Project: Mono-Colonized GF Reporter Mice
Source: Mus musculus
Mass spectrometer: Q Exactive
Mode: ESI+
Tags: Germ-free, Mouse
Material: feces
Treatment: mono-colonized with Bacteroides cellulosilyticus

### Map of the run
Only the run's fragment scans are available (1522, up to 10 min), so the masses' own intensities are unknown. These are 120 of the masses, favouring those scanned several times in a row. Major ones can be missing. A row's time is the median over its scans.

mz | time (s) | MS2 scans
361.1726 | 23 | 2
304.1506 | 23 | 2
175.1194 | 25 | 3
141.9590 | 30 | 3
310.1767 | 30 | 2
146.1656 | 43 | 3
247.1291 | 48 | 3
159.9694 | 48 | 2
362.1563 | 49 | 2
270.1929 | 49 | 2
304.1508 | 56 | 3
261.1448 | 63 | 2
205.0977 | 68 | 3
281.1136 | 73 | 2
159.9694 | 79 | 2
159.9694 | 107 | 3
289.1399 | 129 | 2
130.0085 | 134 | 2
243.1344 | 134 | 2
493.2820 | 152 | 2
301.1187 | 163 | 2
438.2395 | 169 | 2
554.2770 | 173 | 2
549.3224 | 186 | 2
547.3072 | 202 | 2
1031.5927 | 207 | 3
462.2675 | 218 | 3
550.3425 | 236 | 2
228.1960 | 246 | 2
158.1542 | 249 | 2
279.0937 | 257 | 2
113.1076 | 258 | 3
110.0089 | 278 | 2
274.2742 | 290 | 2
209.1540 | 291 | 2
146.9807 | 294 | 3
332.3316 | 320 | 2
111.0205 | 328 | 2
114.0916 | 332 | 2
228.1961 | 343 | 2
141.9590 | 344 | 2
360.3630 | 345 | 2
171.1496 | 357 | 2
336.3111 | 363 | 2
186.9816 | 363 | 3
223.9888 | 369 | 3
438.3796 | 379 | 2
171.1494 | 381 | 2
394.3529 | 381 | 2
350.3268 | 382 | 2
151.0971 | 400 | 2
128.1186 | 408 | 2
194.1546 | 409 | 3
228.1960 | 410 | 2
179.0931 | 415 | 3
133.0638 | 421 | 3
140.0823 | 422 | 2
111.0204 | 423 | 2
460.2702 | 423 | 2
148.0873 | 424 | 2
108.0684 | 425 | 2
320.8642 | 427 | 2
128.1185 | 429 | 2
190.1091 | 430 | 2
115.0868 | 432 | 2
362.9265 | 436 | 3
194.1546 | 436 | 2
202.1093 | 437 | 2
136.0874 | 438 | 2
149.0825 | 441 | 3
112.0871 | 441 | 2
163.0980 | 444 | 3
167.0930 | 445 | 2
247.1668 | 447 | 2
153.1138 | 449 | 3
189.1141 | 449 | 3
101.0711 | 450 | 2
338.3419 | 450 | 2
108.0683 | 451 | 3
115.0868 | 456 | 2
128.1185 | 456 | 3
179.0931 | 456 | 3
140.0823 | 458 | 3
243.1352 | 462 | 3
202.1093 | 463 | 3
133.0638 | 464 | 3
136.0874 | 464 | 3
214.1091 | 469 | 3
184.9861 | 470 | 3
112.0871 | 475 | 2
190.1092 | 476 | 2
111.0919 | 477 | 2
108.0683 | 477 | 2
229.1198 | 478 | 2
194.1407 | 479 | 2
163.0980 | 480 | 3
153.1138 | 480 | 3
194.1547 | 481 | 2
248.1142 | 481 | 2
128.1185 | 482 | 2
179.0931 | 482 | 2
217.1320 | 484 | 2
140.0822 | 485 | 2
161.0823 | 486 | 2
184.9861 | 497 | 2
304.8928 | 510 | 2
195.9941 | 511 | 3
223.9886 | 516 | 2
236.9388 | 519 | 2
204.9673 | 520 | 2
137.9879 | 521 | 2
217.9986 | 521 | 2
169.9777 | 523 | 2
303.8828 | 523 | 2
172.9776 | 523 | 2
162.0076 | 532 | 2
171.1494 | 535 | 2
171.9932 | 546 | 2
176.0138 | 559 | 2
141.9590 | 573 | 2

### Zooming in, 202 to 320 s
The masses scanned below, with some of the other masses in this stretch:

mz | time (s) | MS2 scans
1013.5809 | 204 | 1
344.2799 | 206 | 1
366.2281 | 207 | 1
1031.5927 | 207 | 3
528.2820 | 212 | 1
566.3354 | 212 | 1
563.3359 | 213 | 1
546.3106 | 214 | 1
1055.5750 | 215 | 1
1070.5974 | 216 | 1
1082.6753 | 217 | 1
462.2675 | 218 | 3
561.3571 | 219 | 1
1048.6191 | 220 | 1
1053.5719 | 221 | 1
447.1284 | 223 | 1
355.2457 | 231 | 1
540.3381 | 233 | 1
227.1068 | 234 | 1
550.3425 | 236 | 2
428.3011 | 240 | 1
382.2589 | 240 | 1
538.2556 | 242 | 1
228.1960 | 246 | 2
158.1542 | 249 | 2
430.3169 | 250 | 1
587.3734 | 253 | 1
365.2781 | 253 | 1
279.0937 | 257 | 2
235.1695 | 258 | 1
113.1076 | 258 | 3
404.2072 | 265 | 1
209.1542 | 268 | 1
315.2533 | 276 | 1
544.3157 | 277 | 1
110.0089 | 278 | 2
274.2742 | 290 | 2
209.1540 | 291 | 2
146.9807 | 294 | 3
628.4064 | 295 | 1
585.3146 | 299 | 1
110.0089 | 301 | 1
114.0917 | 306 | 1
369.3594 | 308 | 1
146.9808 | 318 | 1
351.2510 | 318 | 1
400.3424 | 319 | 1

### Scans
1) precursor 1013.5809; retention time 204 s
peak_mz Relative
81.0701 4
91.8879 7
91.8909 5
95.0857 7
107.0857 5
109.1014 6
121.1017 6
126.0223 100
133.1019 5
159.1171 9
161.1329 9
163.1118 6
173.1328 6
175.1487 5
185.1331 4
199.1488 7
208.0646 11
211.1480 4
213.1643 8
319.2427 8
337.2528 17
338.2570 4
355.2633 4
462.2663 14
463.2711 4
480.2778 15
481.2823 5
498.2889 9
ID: The ion is C52H89N2O13S2+. This ion alone may not settle the call.
Peak assignments:
- 81.0701 = C6H9+
- 95.0857 = C7H11+
- 107.0857 = C8H11+
- 109.1014 = C8H13+
- 121.1017 = C9H13+
- 126.0223 = C2H8NO3S+
- 133.1019 = C10H13+
- 159.1171 = C12H15+
- 161.1329 = C12H17+
- 163.1118 = C11H15O+
- 173.1328 = C13H17+
- 175.1487 = C13H19+
- 185.1331 = C14H17+
- 199.1488 = C15H19+
- 208.0646 = C7H14NO4S+
- 211.1480 = C16H19+
- 213.1643 = C16H21+
- 355.2633 = C24H35O2+

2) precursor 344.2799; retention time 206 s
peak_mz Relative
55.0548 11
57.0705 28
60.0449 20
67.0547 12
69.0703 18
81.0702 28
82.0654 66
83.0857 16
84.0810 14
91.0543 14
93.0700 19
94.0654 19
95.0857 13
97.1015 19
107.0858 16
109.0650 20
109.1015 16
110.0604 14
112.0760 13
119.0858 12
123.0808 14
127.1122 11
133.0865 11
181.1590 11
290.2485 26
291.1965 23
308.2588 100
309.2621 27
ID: The ion is C19H38NO4+.
Peak assignments:
- 55.0548 = C4H7+
- 57.0705 = C4H9+
- 60.0449 = C2H6NO+
- 67.0547 = C5H7+
- 69.0703 = C5H9+
- 81.0702 = C6H9+
- 82.0654 = C5H8N+
- 83.0857 = C6H11+
- 84.0810 = C5H10N+
- 91.0543 = C7H7+
- 93.0700 = C7H9+
- 94.0654 = C6H8N+
- 95.0857 = C7H11+
- 97.1015 = C7H13+
- 107.0858 = C8H11+
- 109.0650 = C7H9O+
- 109.1015 = C8H13+
- 110.0604 = C6H8NO+
- 112.0760 = C6H10NO+
- 119.0858 = C9H11+
- 123.0808 = C8H11O+
- 127.1122 = C8H15O+
- 181.1590 = C12H21O+
- 290.2485 = C19H32NO+ loss of 3 H2O
- 308.2588 = C19H34NO2+ loss of 2 H2O

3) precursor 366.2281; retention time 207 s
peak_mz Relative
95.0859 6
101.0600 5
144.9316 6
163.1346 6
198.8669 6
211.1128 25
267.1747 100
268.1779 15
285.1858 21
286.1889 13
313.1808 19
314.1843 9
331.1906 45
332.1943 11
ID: Likely formula C20H28O5 ([M+NH4]+, ion C20H32NO5+). Likely class: Prenol lipids.
Peak assignments:
- 95.0859 = C7H11+
- 101.0600 = C5H9O2+
- 267.1747 = C19H23O+
- 285.1858 = C19H25O2+
- 313.1808 = C20H25O3+ loss of 2 H2O + NH3
- 331.1906 = C20H27O4+ loss of H2O + NH3

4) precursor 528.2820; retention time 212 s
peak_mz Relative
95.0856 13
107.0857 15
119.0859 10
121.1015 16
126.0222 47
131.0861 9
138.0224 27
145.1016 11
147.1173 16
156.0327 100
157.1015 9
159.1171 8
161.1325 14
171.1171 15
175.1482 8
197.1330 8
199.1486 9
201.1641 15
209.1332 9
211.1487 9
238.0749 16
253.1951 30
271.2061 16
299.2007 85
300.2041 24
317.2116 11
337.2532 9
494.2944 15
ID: Best ion formula, uncertain: C26H42NO10+. A better scan would help confirm this.
Peak assignments:
- 95.0856 = C7H11+
- 107.0857 = C8H11+
- 119.0859 = C9H11+
- 121.1015 = C9H13+
- 131.0861 = C10H11+
- 145.1016 = C11H13+
- 147.1173 = C11H15+
- 157.1015 = C12H13+
- 159.1171 = C12H15+
- 161.1325 = C12H17+
- 171.1171 = C13H15+
- 175.1482 = C13H19+
- 197.1330 = C15H17+
- 199.1486 = C15H19+
- 201.1641 = C15H21+
- 209.1332 = C16H17+
- 211.1487 = C16H19+
- 253.1951 = C19H25+
- 271.2061 = C19H27O+
- 299.2007 = C20H27O2+
- 317.2116 = C20H29O3+
- 337.2532 = C24H33O+

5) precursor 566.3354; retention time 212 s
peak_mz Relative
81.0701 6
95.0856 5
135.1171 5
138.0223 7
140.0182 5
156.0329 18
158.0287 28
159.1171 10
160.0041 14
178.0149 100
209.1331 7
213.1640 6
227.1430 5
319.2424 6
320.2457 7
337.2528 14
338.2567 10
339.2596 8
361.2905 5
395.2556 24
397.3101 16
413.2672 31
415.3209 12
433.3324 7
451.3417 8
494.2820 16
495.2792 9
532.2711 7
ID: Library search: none. No formula scored well. Low-mass fragments fit 159.1171 C12H15+, 81.0701 C6H9+.

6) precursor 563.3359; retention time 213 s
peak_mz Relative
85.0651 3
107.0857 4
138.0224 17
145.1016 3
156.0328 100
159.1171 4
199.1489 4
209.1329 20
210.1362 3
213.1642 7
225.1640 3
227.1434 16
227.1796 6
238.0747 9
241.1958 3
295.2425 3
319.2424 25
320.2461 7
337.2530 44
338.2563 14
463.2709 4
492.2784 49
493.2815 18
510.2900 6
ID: Likely CC(CCC(=O)NC(CO)CS(=O)(=O)O)C1CCC2C3C(O)CC4CC(O)CCC4(C)C3CC(O)C12C (C27H47NO8S, [M+NH4]+). Likely class: Steroids and steroid derivatives.
Peak assignments:
- 138.0224 = C3H8NO3S+
- 156.0328 = C3H10NO4S+
- 159.1171 = C12H15+
- 199.1489 = C15H19+
- 213.1642 = C16H21+
- 227.1434 = C16H19O+
- 227.1796 = C17H23+
- 238.0747 = C8H16NO5S+
- 492.2784 = C27H42NO5S+
- 510.2900 = C27H44NO6S+ loss of 2 H2O + NH3
Candidates for C27H47NO8S [M+NH4]+, with the chance of each:
- CC(CCC(=O)NC(CO)CS(=O)(=O)O)C1CCC2C3C(O)CC4CC(O)CCC4(C)C3CC(O)C12C (0.70)
- none of these (0.30)

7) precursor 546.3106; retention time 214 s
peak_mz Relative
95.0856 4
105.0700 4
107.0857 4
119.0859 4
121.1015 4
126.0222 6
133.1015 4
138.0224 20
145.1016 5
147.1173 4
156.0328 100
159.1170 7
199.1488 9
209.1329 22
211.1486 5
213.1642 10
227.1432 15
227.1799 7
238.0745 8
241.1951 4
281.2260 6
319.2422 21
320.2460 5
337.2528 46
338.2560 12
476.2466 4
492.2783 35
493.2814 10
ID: Elutes with scan 6, and together they fit one molecule, C27H47NO8S, as [M+NH4]+ there and [M+H]+ here. So this ion is probably C27H48NO8S+.
Peak assignments:
- 95.0856 = C7H11+
- 105.0700 = C8H9+
- 107.0857 = C8H11+
- 119.0859 = C9H11+
- 121.1015 = C9H13+
- 133.1015 = C10H13+
- 145.1016 = C11H13+
- 147.1173 = C11H15+
- 156.0328 = C3H10NO4S+
- 159.1170 = C12H15+
- 199.1488 = C15H19+
- 209.1329 = C16H17+
- 211.1486 = C16H19+
- 213.1642 = C16H21+
- 227.1432 = C16H19O+
- 227.1799 = C17H23+
- 238.0745 = C8H16NO5S+
- 241.1951 = C18H25+
- 319.2422 = C24H31+
- 337.2528 = C24H33O+
- 492.2783 = C27H42NO5S+ loss of 3 H2O

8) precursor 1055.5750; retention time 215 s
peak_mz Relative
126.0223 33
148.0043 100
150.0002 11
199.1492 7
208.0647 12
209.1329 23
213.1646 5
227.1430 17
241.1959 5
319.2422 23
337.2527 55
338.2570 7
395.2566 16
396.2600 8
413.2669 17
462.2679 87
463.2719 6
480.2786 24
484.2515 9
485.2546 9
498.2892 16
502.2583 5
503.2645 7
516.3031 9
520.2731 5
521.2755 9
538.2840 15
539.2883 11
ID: Best ion formula, uncertain: C52H90N2NaO14S2+. The selected precursor is its M+2 isotope peak.

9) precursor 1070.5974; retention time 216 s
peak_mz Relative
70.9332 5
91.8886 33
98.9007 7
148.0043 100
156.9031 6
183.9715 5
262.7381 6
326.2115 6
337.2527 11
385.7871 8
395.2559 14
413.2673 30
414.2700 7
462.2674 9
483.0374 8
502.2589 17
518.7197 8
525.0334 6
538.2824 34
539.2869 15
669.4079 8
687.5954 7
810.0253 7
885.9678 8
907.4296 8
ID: The ion is C52H93N3NaO14S2+. This ion alone may not settle the call.
Peak assignments:
- 148.0043 = C2H7NNaO3S+

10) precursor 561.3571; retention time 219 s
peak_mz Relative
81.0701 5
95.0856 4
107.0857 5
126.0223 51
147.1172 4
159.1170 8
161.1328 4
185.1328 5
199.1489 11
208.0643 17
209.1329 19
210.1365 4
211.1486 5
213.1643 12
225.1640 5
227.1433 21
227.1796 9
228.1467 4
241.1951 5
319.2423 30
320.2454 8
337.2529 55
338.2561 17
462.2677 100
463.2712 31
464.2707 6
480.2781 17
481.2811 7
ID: Likely formula C28H49NO7S ([M+NH4]+, ion C28H53N2O7S+).
Peak assignments:
- 81.0701 = C6H9+
- 107.0857 = C8H11+
- 126.0223 = C2H8NO3S+
- 147.1172 = C11H15+
- 159.1170 = C12H15+
- 185.1328 = C14H17+
- 199.1489 = C15H19+
- 208.0643 = C7H14NO4S+
- 211.1486 = C16H19+
- 213.1643 = C16H21+
- 225.1640 = C17H21+
- 227.1433 = C16H19O+
- 227.1796 = C17H23+
- 241.1951 = C18H25+
- 319.2423 = C16H35N2O2S+
- 337.2529 = C16H37N2O3S+
- 462.2677 = C26H40NO4S+
- 480.2781 = C26H42NO5S+

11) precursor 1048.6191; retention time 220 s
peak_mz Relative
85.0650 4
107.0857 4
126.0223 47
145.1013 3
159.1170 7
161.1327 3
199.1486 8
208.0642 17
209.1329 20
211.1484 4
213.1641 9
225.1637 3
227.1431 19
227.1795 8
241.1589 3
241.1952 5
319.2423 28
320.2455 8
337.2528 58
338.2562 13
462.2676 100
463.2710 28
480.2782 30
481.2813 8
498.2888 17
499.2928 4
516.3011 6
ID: [2M+NH4]+ of C26H45NO7S; probably Taurocholic acid, CC(CCC(=O)NCCS(=O)(=O)O)C1CCC2C3C(O)CC4CC(O)CCC4(C)C3CC(O)C12C or a near isomer. Likely class: Steroids and steroid derivatives. This ion alone may not settle the call.
Peak assignments:
- 126.0223 = C2H8NO3S+
- 159.1170 = C12H15+
- 199.1486 = C15H19+
- 208.0642 = C7H14NO4S+
- 211.1484 = C16H19+
- 213.1641 = C16H21+
- 227.1431 = C16H19O+
- 227.1795 = C17H23+
- 241.1952 = C18H25+

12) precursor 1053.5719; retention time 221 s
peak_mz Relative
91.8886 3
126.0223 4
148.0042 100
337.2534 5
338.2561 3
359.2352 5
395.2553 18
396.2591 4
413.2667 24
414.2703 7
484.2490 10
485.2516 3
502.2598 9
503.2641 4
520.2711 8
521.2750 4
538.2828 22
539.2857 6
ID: Elutes with scan 11, and the two masses fit one molecule, C26H45NO7S, as [2M+NH4]+ there and [2M+Na]+ here. So this ion is probably C52H90N2NaO14S2+.

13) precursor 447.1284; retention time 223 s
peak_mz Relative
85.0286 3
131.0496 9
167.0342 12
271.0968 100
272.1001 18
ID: Likely formula C22H22O10 ([M+H]+, ion C22H23O10+). Likely class: Flavonoids.
Peak assignments:
- 131.0496 = C9H7O+
- 167.0342 = C8H7O4+
- 271.0968 = C16H15O4+

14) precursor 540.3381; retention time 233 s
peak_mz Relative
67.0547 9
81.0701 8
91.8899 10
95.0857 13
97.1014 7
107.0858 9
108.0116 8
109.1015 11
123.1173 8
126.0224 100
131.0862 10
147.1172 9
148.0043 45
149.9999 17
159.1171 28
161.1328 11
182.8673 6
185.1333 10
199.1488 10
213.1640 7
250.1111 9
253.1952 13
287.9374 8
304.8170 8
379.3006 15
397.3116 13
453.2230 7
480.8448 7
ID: Best ion formula, uncertain: C29H50NO6S+. This ion alone may not settle the call.
Peak assignments:
- 67.0547 = C5H7+
- 81.0701 = C6H9+
- 95.0857 = C7H11+
- 97.1014 = C7H13+
- 107.0858 = C8H11+
- 108.0116 = C2H6NO2S+
- 109.1015 = C8H13+
- 123.1173 = C9H15+
- 126.0224 = C2H8NO3S+
- 131.0862 = C10H11+
- 147.1172 = C11H15+
- 159.1171 = C12H15+
- 161.1328 = C12H17+
- 185.1333 = C14H17+
- 199.1488 = C15H19+
- 213.1640 = C16H21+
- 250.1111 = C10H20NO4S+
- 253.1952 = C19H25+
- 379.3006 = C27H39O+
- 397.3116 = C27H41O2+

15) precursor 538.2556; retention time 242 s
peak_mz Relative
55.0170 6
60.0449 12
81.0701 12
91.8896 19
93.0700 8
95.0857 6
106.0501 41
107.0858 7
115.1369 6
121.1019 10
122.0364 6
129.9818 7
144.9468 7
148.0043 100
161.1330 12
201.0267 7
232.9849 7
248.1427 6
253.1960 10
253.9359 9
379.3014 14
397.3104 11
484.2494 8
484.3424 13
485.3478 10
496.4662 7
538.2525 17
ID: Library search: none. No formula scored well. Low-mass fragments fit 161.1330 C12H17+, 121.1019 C9H13+, 107.0858 C8H11+, 106.0501 C3H8NO3+, 95.0857 C7H11+, 93.0700 C7H9+, 81.0701 C6H9+, 60.0449 C2H6NO+.

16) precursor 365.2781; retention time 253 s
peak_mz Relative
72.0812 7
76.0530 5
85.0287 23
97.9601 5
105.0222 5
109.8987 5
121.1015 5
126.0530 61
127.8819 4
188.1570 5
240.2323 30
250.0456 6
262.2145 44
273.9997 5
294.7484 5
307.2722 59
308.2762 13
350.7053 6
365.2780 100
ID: [M+Na]+ of C19H38N2O3; probably Lauramidopropyl betaine, CCCCCCCCCCCC(=O)NCCC[N+](C)(C)CC(=O)[O-] or a near isomer. Likely class: Carboxylic acids and derivatives.
Peak assignments:
- 72.0812 = C4H10N+
- 85.0287 = C4H5O2+
- 121.1015 = C9H13+
- 126.0530 = C4H9NNaO2+
- 240.2323 = C15H30NO+
- 262.2145 = C15H29NNaO+
- 307.2722 = C17H36N2NaO+ loss of C2H2O2
- 365.2780 = C19H38N2NaO3+ precursor

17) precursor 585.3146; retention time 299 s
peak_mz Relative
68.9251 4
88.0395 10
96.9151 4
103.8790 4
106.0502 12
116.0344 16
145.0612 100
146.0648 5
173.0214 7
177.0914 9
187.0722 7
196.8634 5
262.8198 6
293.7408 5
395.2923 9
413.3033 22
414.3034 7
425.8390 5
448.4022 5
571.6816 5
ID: Likely formula C25H49N2O11P ([M+H]+, ion C25H50N2O11P+). Likely class: Carboxylic acids and derivatives.
Peak assignments:
- 88.0395 = C3H6NO2+
- 106.0502 = C3H8NO3+
- 116.0344 = C4H6NO3+
- 145.0612 = C5H9N2O3+
- 173.0214 = C3H10O6P+
- 177.0914 = C11H13O2+
- 187.0722 = C7H11N2O4+
Candidates for C25H49N2O11P [M+H]+, with the chance of each:
- CC(C)CCCCCCCCCCCC(O)CC(=O)NCC(=O)NC(COP(=O)(O)OCC(O)CO)C(=O)O (in silico) (0.15)
- none of these (0.85)

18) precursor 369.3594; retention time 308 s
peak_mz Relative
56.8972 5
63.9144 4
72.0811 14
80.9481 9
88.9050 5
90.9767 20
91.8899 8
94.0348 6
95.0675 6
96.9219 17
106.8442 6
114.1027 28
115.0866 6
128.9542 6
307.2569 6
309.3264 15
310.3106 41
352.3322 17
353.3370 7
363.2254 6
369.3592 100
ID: Likely formula C21H44N4O ([M+H]+, ion C21H45N4O+).
Peak assignments:
- 72.0811 = C4H10N+
- 114.1027 = C5H12N3+
- 115.0866 = C5H11N2O+
- 309.3264 = C20H41N2+ loss of CH4N2O
- 310.3106 = C20H40NO+ loss of CH5N3
- 352.3322 = C21H42N3O+ loss of NH3
- 369.3592 = C21H45N4O+ precursor
Candidates for C21H44N4O [M+H]+, with the chance of each:
- N-[4-(diaminomethylideneamino)butyl]hexadecanamide, CCCCCCCCCCCCCCCC(=O)NCCCCN=C(N)N (0.13)
- none of these (0.87)

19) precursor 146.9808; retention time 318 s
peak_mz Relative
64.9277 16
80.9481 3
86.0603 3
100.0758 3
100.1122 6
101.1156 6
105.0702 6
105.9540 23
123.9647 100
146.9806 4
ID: Reads as inorganic or metal-containing ion.

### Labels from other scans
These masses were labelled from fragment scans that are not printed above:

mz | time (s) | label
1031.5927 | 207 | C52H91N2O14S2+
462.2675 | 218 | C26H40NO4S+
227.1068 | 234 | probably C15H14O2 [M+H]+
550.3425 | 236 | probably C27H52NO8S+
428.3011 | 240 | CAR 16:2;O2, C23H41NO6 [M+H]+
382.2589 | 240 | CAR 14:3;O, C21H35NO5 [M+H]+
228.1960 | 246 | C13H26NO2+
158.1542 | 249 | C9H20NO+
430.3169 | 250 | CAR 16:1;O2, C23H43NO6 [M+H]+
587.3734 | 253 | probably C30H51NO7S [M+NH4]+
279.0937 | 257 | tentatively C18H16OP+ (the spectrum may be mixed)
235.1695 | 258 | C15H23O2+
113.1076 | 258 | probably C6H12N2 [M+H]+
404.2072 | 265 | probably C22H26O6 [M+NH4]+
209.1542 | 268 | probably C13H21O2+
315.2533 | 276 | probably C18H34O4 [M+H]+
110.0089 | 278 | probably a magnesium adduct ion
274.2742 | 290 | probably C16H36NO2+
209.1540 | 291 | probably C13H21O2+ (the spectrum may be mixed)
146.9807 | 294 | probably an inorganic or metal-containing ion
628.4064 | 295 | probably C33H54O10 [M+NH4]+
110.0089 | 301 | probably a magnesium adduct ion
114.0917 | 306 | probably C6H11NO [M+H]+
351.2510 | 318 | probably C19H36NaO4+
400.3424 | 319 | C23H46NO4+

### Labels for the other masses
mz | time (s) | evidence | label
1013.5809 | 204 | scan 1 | probably C52H89N2O13S2+
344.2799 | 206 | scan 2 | C19H38NO4+
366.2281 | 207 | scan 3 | probably C20H28O5 [M+NH4]+
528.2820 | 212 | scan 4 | tentatively C26H42NO10+
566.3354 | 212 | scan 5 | not assigned
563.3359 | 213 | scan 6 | likely CC(CCC(=O)NC(CO)CS(=O)(=O)O)C1CCC2C3C(O)CC4CC(O)CCC4(C)C3CC(O)C12C, C27H47NO8S [M+NH4]+
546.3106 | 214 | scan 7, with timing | probably [M+H]+ of the molecule that gives 563.3359 (C27H47NO8S)
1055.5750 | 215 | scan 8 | perhaps an isotope peak of C52H90N2NaO14S2+
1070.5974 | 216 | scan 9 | probably C52H93N3NaO14S2+
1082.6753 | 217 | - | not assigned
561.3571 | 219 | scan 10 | probably C28H49NO7S [M+NH4]+
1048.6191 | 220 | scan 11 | likely Taurocholic acid or an isomer, C26H45NO7S [2M+NH4]+
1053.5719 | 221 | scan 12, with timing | probably [2M+Na]+ of the molecule that gives 1048.6191 (likely Taurocholic acid or an isomer)
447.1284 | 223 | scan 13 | probably C22H22O10 [M+H]+
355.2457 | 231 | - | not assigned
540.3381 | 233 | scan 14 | tentatively C29H50NO6S+
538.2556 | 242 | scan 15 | not assigned
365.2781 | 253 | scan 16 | likely Lauramidopropyl betaine or an isomer, C19H38N2O3 [M+Na]+, usually a lab contaminant
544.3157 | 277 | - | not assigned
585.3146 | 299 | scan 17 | probably C25H49N2O11P [M+H]+
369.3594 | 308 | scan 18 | probably C21H44N4O [M+H]+
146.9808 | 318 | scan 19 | probably an inorganic or metal-containing ion

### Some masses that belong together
- At 213 s, 2 masses probably come from one molecule, likely CC(CCC(=O)NC(CO)CS(=O)(=O)O)C1CCC2C3C(O)CC4CC(O)CCC4(C)C3CC(O)C12C (C27H47NO8S): 563.3359 [M+NH4]+ and 546.3106 [M+H]+.
- At 220 s, 2 masses probably come from one molecule, likely Taurocholic acid or an isomer (C26H45NO7S): 1048.6191 [2M+NH4]+ and 1053.5719 [2M+Na]+.